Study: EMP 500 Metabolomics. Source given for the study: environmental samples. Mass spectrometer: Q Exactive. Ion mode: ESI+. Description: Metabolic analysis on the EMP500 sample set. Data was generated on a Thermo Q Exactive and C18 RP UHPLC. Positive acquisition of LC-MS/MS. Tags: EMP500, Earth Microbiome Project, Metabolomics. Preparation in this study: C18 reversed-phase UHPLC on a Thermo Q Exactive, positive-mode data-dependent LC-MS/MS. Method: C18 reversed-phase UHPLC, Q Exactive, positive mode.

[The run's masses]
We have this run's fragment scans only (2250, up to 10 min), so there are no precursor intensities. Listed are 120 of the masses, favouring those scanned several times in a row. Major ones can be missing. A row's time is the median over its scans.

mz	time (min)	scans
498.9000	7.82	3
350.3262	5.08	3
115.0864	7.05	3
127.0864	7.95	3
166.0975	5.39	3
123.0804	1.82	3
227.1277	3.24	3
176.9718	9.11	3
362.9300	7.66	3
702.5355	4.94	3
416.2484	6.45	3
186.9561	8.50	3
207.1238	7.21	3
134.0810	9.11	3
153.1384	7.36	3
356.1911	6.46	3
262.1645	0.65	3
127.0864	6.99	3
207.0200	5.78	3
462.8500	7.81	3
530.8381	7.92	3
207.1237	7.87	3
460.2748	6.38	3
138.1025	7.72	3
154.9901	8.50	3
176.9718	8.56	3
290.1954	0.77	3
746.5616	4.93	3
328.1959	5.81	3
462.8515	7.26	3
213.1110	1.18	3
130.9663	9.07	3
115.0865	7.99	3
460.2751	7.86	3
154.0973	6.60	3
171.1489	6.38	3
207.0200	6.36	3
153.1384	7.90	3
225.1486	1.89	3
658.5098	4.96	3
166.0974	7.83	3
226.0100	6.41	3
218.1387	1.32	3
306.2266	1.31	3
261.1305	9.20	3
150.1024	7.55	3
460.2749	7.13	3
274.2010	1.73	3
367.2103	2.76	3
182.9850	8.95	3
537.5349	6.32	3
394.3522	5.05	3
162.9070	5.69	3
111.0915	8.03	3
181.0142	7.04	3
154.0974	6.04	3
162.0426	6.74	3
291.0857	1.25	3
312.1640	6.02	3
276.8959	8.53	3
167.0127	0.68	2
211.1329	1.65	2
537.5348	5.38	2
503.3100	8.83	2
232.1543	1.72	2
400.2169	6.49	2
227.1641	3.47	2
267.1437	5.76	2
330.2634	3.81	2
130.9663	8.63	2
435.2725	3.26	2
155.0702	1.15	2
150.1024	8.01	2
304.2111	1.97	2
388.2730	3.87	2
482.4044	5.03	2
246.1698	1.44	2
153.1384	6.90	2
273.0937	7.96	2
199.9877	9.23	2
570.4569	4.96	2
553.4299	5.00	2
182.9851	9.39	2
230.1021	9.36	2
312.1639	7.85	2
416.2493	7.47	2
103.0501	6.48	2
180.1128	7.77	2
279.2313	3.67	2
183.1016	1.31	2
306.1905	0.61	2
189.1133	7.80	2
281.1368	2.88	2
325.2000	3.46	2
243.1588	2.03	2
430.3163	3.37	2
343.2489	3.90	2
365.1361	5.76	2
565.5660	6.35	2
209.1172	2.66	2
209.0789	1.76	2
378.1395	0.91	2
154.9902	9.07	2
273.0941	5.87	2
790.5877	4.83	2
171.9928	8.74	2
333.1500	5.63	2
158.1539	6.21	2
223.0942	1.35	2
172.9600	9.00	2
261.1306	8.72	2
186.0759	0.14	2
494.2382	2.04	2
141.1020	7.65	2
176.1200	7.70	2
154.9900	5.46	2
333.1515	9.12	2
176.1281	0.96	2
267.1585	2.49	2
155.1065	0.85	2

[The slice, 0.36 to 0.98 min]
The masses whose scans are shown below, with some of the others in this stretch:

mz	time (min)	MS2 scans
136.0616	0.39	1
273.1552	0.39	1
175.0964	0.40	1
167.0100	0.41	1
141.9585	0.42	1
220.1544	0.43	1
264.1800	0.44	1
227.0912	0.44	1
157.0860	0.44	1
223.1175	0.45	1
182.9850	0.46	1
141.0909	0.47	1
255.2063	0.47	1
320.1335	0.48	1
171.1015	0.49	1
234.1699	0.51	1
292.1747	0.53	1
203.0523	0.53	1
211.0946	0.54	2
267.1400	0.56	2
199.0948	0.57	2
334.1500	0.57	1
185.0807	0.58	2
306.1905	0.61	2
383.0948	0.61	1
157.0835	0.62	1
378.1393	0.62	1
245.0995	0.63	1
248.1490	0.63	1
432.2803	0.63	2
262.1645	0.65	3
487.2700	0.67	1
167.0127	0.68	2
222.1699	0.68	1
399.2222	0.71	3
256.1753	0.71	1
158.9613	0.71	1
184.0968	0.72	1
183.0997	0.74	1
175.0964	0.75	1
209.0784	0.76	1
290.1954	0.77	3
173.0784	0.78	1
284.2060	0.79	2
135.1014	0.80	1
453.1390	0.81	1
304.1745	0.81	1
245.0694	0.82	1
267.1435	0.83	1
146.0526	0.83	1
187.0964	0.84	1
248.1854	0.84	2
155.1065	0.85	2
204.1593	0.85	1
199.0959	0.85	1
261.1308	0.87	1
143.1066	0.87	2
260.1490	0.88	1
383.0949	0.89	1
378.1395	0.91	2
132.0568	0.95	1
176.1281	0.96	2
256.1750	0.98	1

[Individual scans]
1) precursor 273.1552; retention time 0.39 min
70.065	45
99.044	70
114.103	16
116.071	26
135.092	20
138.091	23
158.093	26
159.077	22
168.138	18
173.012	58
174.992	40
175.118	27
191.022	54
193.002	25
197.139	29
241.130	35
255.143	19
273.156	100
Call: Likely formula C11H20N4O4 ([M+H]+, ion C11H21N4O4+). This scan alone may not settle the call. Estimated probability 0.72.
Annotated peaks: 70.065: C4H8N+; 99.044: C5H7O2+; 114.103: C5H12N3+; 116.071: C5H10NO2+; 135.092: C8H11N2+; 138.091: C8H12NO+; 158.093: C6H12N3O2+; 159.077: C6H11N2O3+; 168.138: C10H18NO+; 175.118: C6H15N4O2+; 197.139: C9H17N4O+; 241.130: C10H17N4O3+; 273.156: precursor

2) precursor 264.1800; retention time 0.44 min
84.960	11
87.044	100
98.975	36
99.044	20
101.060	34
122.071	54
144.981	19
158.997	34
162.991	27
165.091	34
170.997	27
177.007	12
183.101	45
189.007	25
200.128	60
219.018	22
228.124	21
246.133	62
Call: Ion formula probably C12H26NO5+. This scan alone may not settle the call.

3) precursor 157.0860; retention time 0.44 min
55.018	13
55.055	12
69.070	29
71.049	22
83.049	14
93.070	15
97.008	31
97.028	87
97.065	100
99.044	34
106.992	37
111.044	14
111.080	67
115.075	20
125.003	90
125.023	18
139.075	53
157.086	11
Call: Likely formula C8H12O3 ([M+H]+, ion C8H13O3+). Estimated probability 0.85.
Annotated peaks: 55.018: C3H3O+; 55.055: C4H7+; 69.070: C5H9+; 71.049: C4H7O+; 83.049: C5H7O+; 93.070: C7H9+; 97.028: C5H5O2+; 97.065: C6H9O+; 99.044: C5H7O2+; 111.044: C6H7O2+; 111.080: C7H11O+; 115.075: C6H11O2+; 139.075: C8H11O2+; 157.086: precursor

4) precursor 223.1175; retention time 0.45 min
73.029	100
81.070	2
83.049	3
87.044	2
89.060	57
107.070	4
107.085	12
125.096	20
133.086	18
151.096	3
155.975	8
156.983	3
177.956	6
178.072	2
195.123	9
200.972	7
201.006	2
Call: Tentatively 2-[2-[2-(2-hydroxyethoxy)ethoxy]ethoxy]ethyl formate, O=COCCOCCOCCOCCO (C9H18O6, [M+H]+). Estimated probability 0.67.
Annotated peaks: 73.029: C3H5O2+; 89.060: C4H9O2+; 107.070: C4H11O3+; 107.085: C8H11+; 125.096: C8H13O+; 133.086: C6H13O3+; 195.123: C8H19O5+
Possible structures for C9H18O6 [M+H]+ (probability): 2-[2-[2-(2-hydroxyethoxy)ethoxy]ethoxy]ethyl formate, O=COCCOCCOCCOCCO 67%; something else 33%

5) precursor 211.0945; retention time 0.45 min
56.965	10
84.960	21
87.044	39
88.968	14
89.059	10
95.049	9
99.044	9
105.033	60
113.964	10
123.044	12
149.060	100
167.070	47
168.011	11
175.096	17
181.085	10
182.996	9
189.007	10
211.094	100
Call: Ion formula probably C9H16NaO4+. The call may need more than this one scan.

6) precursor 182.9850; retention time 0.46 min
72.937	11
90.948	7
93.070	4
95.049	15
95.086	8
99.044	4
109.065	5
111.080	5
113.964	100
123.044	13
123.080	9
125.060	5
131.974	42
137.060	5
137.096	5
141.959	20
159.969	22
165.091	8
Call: Probably not a sample metabolite as such: iron adduct ion, FeC5H7N2O2+. Estimated probability 0.93.

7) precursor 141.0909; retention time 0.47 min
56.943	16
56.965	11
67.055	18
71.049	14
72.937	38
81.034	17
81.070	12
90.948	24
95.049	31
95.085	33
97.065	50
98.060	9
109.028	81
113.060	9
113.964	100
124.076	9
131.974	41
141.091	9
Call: Composition C8H13O2+; not identified further. Much of the strong signal is not assigned to this ion.

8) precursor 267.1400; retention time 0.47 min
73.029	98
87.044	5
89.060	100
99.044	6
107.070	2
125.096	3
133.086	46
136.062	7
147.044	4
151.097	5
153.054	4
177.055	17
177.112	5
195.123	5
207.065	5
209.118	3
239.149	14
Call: Low-mass fragments fit 99.044 C5H7O2+, 89.060 C4H9O2+, 73.029 C3H5O2+. Possible markers: 89.060 (polyethylene glycol unit). No formula scored well. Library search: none.

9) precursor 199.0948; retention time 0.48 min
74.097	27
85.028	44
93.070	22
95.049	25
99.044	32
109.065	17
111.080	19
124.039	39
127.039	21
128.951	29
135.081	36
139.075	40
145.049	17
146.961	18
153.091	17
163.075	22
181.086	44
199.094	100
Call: Mass differences fit H2O to 181.086. Low-mass fragments fit 135.081 C9H11O+, 124.039 C6H6NO2+, 111.080 C7H11O+, 109.065 C7H9O+, 99.044 C5H7O2+, 95.049 C6H7O+, 93.070 C7H9+, 85.028 C4H5O2+. No formula scored well. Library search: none.

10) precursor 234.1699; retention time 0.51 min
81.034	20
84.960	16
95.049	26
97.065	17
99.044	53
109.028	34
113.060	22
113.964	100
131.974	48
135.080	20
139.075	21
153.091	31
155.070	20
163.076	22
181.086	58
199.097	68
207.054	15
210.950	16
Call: Composition C11H24NO4+; not identified further. This scan alone may not settle the call. Much of the strong signal is not assigned to this ion.

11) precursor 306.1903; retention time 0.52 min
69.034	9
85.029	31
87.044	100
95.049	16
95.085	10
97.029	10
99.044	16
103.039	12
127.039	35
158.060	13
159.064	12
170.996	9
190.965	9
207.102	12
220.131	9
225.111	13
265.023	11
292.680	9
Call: Ion formula probably C14H28NO6+. Estimated probability 0.57.
Annotated peaks: 69.034: C4H5O+; 85.029: C4H5O2+; 87.044: C4H7O2+; 95.049: C6H7O+; 95.085: C7H11+; 97.029: C5H5O2+; 99.044: C5H7O2+; 103.039: C4H7O3+; 127.039: C6H7O3+; 158.060: C10H8NO+; 159.064: C7H11O4+; 207.102: C12H15O3+; 225.111: C12H17O4+

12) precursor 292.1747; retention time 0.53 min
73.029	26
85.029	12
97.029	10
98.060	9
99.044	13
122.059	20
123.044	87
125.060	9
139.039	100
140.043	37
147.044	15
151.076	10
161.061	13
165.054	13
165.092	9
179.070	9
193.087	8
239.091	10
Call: Low-mass fragments fit 99.044 C5H7O2+, 98.060 C5H8NO+, 85.029 C4H5O2+, 73.029 C3H5O2+. No formula scored well. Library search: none.

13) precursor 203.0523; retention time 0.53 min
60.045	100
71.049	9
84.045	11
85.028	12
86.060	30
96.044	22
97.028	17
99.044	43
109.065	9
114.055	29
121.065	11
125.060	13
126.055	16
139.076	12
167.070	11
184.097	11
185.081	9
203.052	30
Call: Ion formula probably C6H12NaO6+. Another ion of the same compound would help confirm this. Much of the strong signal is not assigned to this ion.

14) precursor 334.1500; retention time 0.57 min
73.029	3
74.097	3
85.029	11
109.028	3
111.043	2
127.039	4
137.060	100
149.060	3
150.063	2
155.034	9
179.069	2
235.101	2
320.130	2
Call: [M+NH4]+ of C14H20O8; probably 2-Hydroxy-4-(2-hydroxyethyl)phenyl-beta-D-glucopyranoside, OCCc1ccc(OC2OC(CO)C(O)C(O)C2O)c(O)c1 or a near isomer. Estimated probability 0.73. Likely class: Organooxygen compounds.
Annotated peaks: 85.029: C4H5O2+; 137.060: C8H9O2+; 155.034: C7H7O4+
Possible structures for C14H20O8 [M+NH4]+ (probability): 2-Hydroxy-4-(2-hydroxyethyl)phenyl-beta-D-glucopyranoside, OCCc1ccc(OC2OC(CO)C(O)C(O)C2O)c(O)c1 11%; Hydroxytyrosol 1-O-glucoside, OCC1OC(OCCc2ccc(O)c(O)c2)C(O)C(O)C1O 8%; Cimidahurinine, OCCc1ccc(O)c(OC2OC(CO)C(O)C(O)C2O)c1 5%; something else 76%

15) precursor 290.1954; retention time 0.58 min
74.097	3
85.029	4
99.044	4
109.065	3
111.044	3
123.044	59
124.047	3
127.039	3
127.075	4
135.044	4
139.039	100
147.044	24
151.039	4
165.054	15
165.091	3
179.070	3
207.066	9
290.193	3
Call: No formula scored well. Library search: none.

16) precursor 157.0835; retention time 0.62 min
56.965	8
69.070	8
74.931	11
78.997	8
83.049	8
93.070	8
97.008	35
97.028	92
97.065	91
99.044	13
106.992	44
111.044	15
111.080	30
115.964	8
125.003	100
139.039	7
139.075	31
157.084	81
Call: Ion formula probably C6H14NaO3+. Much of the strong signal is not assigned to this ion.

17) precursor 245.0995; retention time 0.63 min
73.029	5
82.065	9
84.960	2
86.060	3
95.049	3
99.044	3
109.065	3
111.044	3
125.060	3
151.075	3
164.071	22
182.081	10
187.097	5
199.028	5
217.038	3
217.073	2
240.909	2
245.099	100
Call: Composition C9H18NaO6+; not identified further. Another ion of the same compound would help confirm this.

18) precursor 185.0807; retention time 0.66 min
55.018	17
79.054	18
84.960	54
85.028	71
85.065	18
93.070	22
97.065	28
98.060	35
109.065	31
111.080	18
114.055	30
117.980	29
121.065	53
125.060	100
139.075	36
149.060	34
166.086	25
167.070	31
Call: Likely formula C9H12O4 ([M+H]+, ion C9H13O4+). Estimated probability 0.76.
Annotated peaks: 55.018: C3H3O+; 79.054: C6H7+; 85.028: C4H5O2+; 85.065: C5H9O+; 93.070: C7H9+; 97.065: C6H9O+; 109.065: C7H9O+; 111.080: C7H11O+; 121.065: C8H9O+; 125.060: C7H9O2+; 139.075: C8H11O2+; 149.060: C9H9O2+; 167.070: C9H11O3+

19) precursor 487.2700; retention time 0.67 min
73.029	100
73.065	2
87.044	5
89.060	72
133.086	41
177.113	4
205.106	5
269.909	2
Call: Tentative formulas, best first: C28H39O7+ 0.52. If C28H39O7+: fragments: 205.106 C9H17O5+, 87.044 C4H7O2+, 73.029 C3H5O2+. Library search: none.

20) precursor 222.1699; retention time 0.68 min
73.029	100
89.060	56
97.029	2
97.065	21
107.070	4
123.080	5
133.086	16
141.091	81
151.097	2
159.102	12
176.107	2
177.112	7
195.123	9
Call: Likely formula C10H20O4 ([M+NH4]+, ion C10H24NO4+). Estimated probability 0.89.
Annotated peaks: 73.029: C3H5O2+; 89.060: C4H9O2+; 97.065: C6H9O+; 123.080: C8H11O+; 133.086: C6H13O3+; 141.091: C8H13O2+; 159.102: C8H15O3+; 177.112: C8H17O4+

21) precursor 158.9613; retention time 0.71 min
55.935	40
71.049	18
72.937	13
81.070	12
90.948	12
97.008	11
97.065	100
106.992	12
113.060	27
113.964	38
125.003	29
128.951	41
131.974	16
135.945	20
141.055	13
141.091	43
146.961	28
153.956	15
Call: Likely salt cluster ion. Estimated probability 0.80.

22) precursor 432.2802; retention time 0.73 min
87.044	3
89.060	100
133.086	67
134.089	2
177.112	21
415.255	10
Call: [M+NH4]+ of C18H38O10, probably Nonaethylene glycol, OCCOCCOCCOCCOCCOCCOCCOCCOCCO. Estimated probability 0.88. Likely class: Organooxygen compounds.
Annotated peaks: 89.060: C4H9O2+; 133.086: C6H13O3+; 177.112: C8H17O4+; 415.255: C18H39O10+
Possible structures for C18H38O10 [M+NH4]+ (probability): Nonaethylene glycol, OCCOCCOCCOCCOCCOCCOCCOCCOCCO 88%; something else 12%

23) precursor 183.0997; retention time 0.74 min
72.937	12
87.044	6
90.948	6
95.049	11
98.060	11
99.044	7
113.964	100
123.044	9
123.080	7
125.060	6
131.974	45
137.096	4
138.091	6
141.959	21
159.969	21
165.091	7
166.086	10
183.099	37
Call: Likely inorganic or metal-containing ion. This scan alone may not settle the call. Estimated probability 0.78.

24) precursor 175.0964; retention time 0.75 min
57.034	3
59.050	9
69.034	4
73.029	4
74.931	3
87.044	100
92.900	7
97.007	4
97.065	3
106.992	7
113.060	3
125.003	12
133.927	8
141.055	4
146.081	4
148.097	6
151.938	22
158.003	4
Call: Likely formula C8H14O4 ([M+H]+, ion C8H15O4+). Estimated probability 0.74.
Annotated peaks: 59.050: C3H7O+; 69.034: C4H5O+; 87.044: C4H7O2+
Possible structures for C8H14O4 [M+H]+ (probability): Fructone, CCOC(=O)CC1(C)OCCO1 35%; propyl 1,4-dioxane-2-carboxylate, CCCOC(=O)C1COCCO1 13%; propan-2-yl 1,4-dioxane-2-carboxylate, CC(C)OC(=O)C1COCCO1 4%; something else 48%

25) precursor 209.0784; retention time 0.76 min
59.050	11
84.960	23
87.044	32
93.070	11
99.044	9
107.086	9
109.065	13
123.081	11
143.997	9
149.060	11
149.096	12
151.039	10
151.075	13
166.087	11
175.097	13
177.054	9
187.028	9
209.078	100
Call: Likely formula C9H14O4 ([M+Na]+, ion C9H14NaO4+). This scan alone may not settle the call. Estimated probability 0.72.
Annotated peaks: 59.050: C3H7O+; 87.044: C4H7O2+; 93.070: C7H9+; 99.044: C5H7O2+; 107.086: C8H11+; 109.065: C7H9O+; 123.081: C8H11O+; 149.060: C9H9O2+; 151.075: C9H11O2+; 209.078: precursor

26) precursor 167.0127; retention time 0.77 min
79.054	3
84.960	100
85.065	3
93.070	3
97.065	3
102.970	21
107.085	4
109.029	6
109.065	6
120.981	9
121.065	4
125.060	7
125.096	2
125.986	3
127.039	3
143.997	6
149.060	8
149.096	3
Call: Likely inorganic or metal-containing ion. Estimated probability 0.80.

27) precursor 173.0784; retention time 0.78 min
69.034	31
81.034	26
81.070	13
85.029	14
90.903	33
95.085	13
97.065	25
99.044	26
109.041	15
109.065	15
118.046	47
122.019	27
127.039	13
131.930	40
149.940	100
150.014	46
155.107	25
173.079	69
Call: Ion formula probably C6H14NaO4+. Much of the strong signal is not assigned to this ion.

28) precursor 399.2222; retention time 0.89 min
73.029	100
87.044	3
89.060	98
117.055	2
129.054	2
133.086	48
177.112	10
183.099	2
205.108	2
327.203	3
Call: Likely formula C17H34O10 ([M+H]+, ion C17H35O10+). Estimated probability 0.93.
Annotated peaks: 73.029: C3H5O2+; 89.060: C4H9O2+; 133.086: C6H13O3+; 177.112: C8H17O4+
Possible structures for C17H34O10 [M+H]+ (probability): O=COCCOCCOCCOCCOCCOCCOCCOCCO (in silico) 17%; O=C(O)CCOCCOCCOCCOCCOCCOCCOCCO 15%; something else 68%

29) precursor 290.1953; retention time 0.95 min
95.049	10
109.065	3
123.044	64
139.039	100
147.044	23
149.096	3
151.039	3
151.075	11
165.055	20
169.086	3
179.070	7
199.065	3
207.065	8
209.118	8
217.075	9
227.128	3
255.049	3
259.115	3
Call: Ion formula probably C14H28NO5+. This scan alone may not settle the call. Estimated probability 0.64.
Annotated peaks: 95.049: C6H7O+; 123.044: C7H7O2+; 139.039: C7H7O3+; 147.044: C9H7O2+; 151.075: C9H11O2+; 209.118: C12H17O3+

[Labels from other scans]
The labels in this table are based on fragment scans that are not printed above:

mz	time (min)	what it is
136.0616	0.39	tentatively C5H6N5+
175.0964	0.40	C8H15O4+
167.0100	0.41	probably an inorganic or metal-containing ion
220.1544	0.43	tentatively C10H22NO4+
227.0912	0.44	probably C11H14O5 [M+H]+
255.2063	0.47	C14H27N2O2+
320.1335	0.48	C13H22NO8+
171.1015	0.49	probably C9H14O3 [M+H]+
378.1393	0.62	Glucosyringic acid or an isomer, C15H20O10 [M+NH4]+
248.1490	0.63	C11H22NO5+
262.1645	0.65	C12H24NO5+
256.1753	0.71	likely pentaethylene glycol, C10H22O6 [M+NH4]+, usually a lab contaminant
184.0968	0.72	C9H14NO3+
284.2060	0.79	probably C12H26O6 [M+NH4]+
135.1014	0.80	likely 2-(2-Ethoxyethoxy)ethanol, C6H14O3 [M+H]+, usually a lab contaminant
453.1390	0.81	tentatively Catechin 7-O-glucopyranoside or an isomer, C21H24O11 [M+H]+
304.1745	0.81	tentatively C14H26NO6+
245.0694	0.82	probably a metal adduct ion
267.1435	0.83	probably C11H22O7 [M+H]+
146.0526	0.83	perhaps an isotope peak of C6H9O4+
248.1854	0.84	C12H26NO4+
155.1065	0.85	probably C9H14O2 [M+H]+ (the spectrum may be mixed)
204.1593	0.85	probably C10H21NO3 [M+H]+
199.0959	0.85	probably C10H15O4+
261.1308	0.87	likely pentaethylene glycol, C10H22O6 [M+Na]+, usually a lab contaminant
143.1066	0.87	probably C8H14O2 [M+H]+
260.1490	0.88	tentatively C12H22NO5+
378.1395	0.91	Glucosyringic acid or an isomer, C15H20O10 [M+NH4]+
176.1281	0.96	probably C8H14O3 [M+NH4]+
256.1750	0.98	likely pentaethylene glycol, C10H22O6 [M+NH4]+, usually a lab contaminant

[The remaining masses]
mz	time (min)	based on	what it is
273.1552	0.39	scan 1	probably C11H20N4O4 [M+H]+
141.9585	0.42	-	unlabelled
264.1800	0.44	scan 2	tentatively C12H26NO5+
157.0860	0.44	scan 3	probably C8H12O3 [M+H]+
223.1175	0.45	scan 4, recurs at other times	tentatively 2-[2-[2-(2-hydroxyethoxy)ethoxy]ethoxy]ethyl formate, C9H18O6 [M+H]+, usually a lab contaminant (perhaps background, or a peak's tail)
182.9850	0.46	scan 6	probably an iron adduct ion
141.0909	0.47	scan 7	probably C8H13O2+ (the spectrum may be mixed)
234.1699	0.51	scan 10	probably C11H24NO4+ (the spectrum may be mixed)
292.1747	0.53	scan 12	unlabelled
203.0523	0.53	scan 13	tentatively C6H12NaO6+ (the spectrum may be mixed)
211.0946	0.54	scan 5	tentatively C9H16NaO4+
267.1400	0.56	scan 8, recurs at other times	unlabelled (perhaps background, or a peak's tail)
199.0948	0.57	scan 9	unlabelled
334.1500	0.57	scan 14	likely 2-Hydroxy-4-(2-hydroxyethyl)phenyl-beta-D-glucopyranoside or an isomer, C14H20O8 [M+NH4]+
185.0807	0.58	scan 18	probably C9H12O4 [M+H]+
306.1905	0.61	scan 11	tentatively C14H28NO6+
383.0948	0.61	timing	probably [M+Na]+ of the molecule that gives 378.1393 (Glucosyringic acid or an isomer)
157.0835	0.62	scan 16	tentatively C6H14NaO3+ (the spectrum may be mixed)
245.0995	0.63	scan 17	probably C9H18NaO6+
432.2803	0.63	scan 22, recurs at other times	likely Nonaethylene glycol, C18H38O10 [M+NH4]+, usually a lab contaminant (perhaps background, or a peak's tail)
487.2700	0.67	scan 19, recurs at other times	unlabelled (perhaps background, or a peak's tail)
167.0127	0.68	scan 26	probably an inorganic or metal-containing ion
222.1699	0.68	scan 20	probably C10H20O4 [M+NH4]+
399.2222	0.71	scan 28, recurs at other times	probably C17H34O10 [M+H]+ (perhaps background, or a peak's tail)
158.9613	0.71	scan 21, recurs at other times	probably a salt cluster ion (perhaps background, or a peak's tail)
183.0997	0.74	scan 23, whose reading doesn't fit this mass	unlabelled
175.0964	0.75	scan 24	probably C8H14O4 [M+H]+
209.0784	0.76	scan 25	probably C9H14O4 [M+Na]+
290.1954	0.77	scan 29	tentatively C14H28NO5+
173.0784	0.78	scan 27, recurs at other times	tentatively C6H14NaO4+ (the spectrum may be mixed) (perhaps background, or a peak's tail)
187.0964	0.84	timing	probably [M+H]+ of the molecule that gives 209.0784 (C9H14O4)
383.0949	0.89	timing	probably [M+Na]+ of the molecule that gives 378.1395 (Glucosyringic acid or an isomer)
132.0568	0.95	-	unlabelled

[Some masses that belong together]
- At 0.62 min, 2 masses probably come from one molecule, Glucosyringic acid or an isomer (C15H20O10): 378.1393 [M+NH4]+ and 383.0948 [M+Na]+.
- At 0.76 min, 2 masses probably come from one molecule, C9H14O4: 209.0784 [M+Na]+ and 187.0964 [M+H]+.
- At 0.91 min, 2 masses probably come from one molecule, Glucosyringic acid or an isomer (C15H20O10): 378.1395 [M+NH4]+ and 383.0949 [M+Na]+.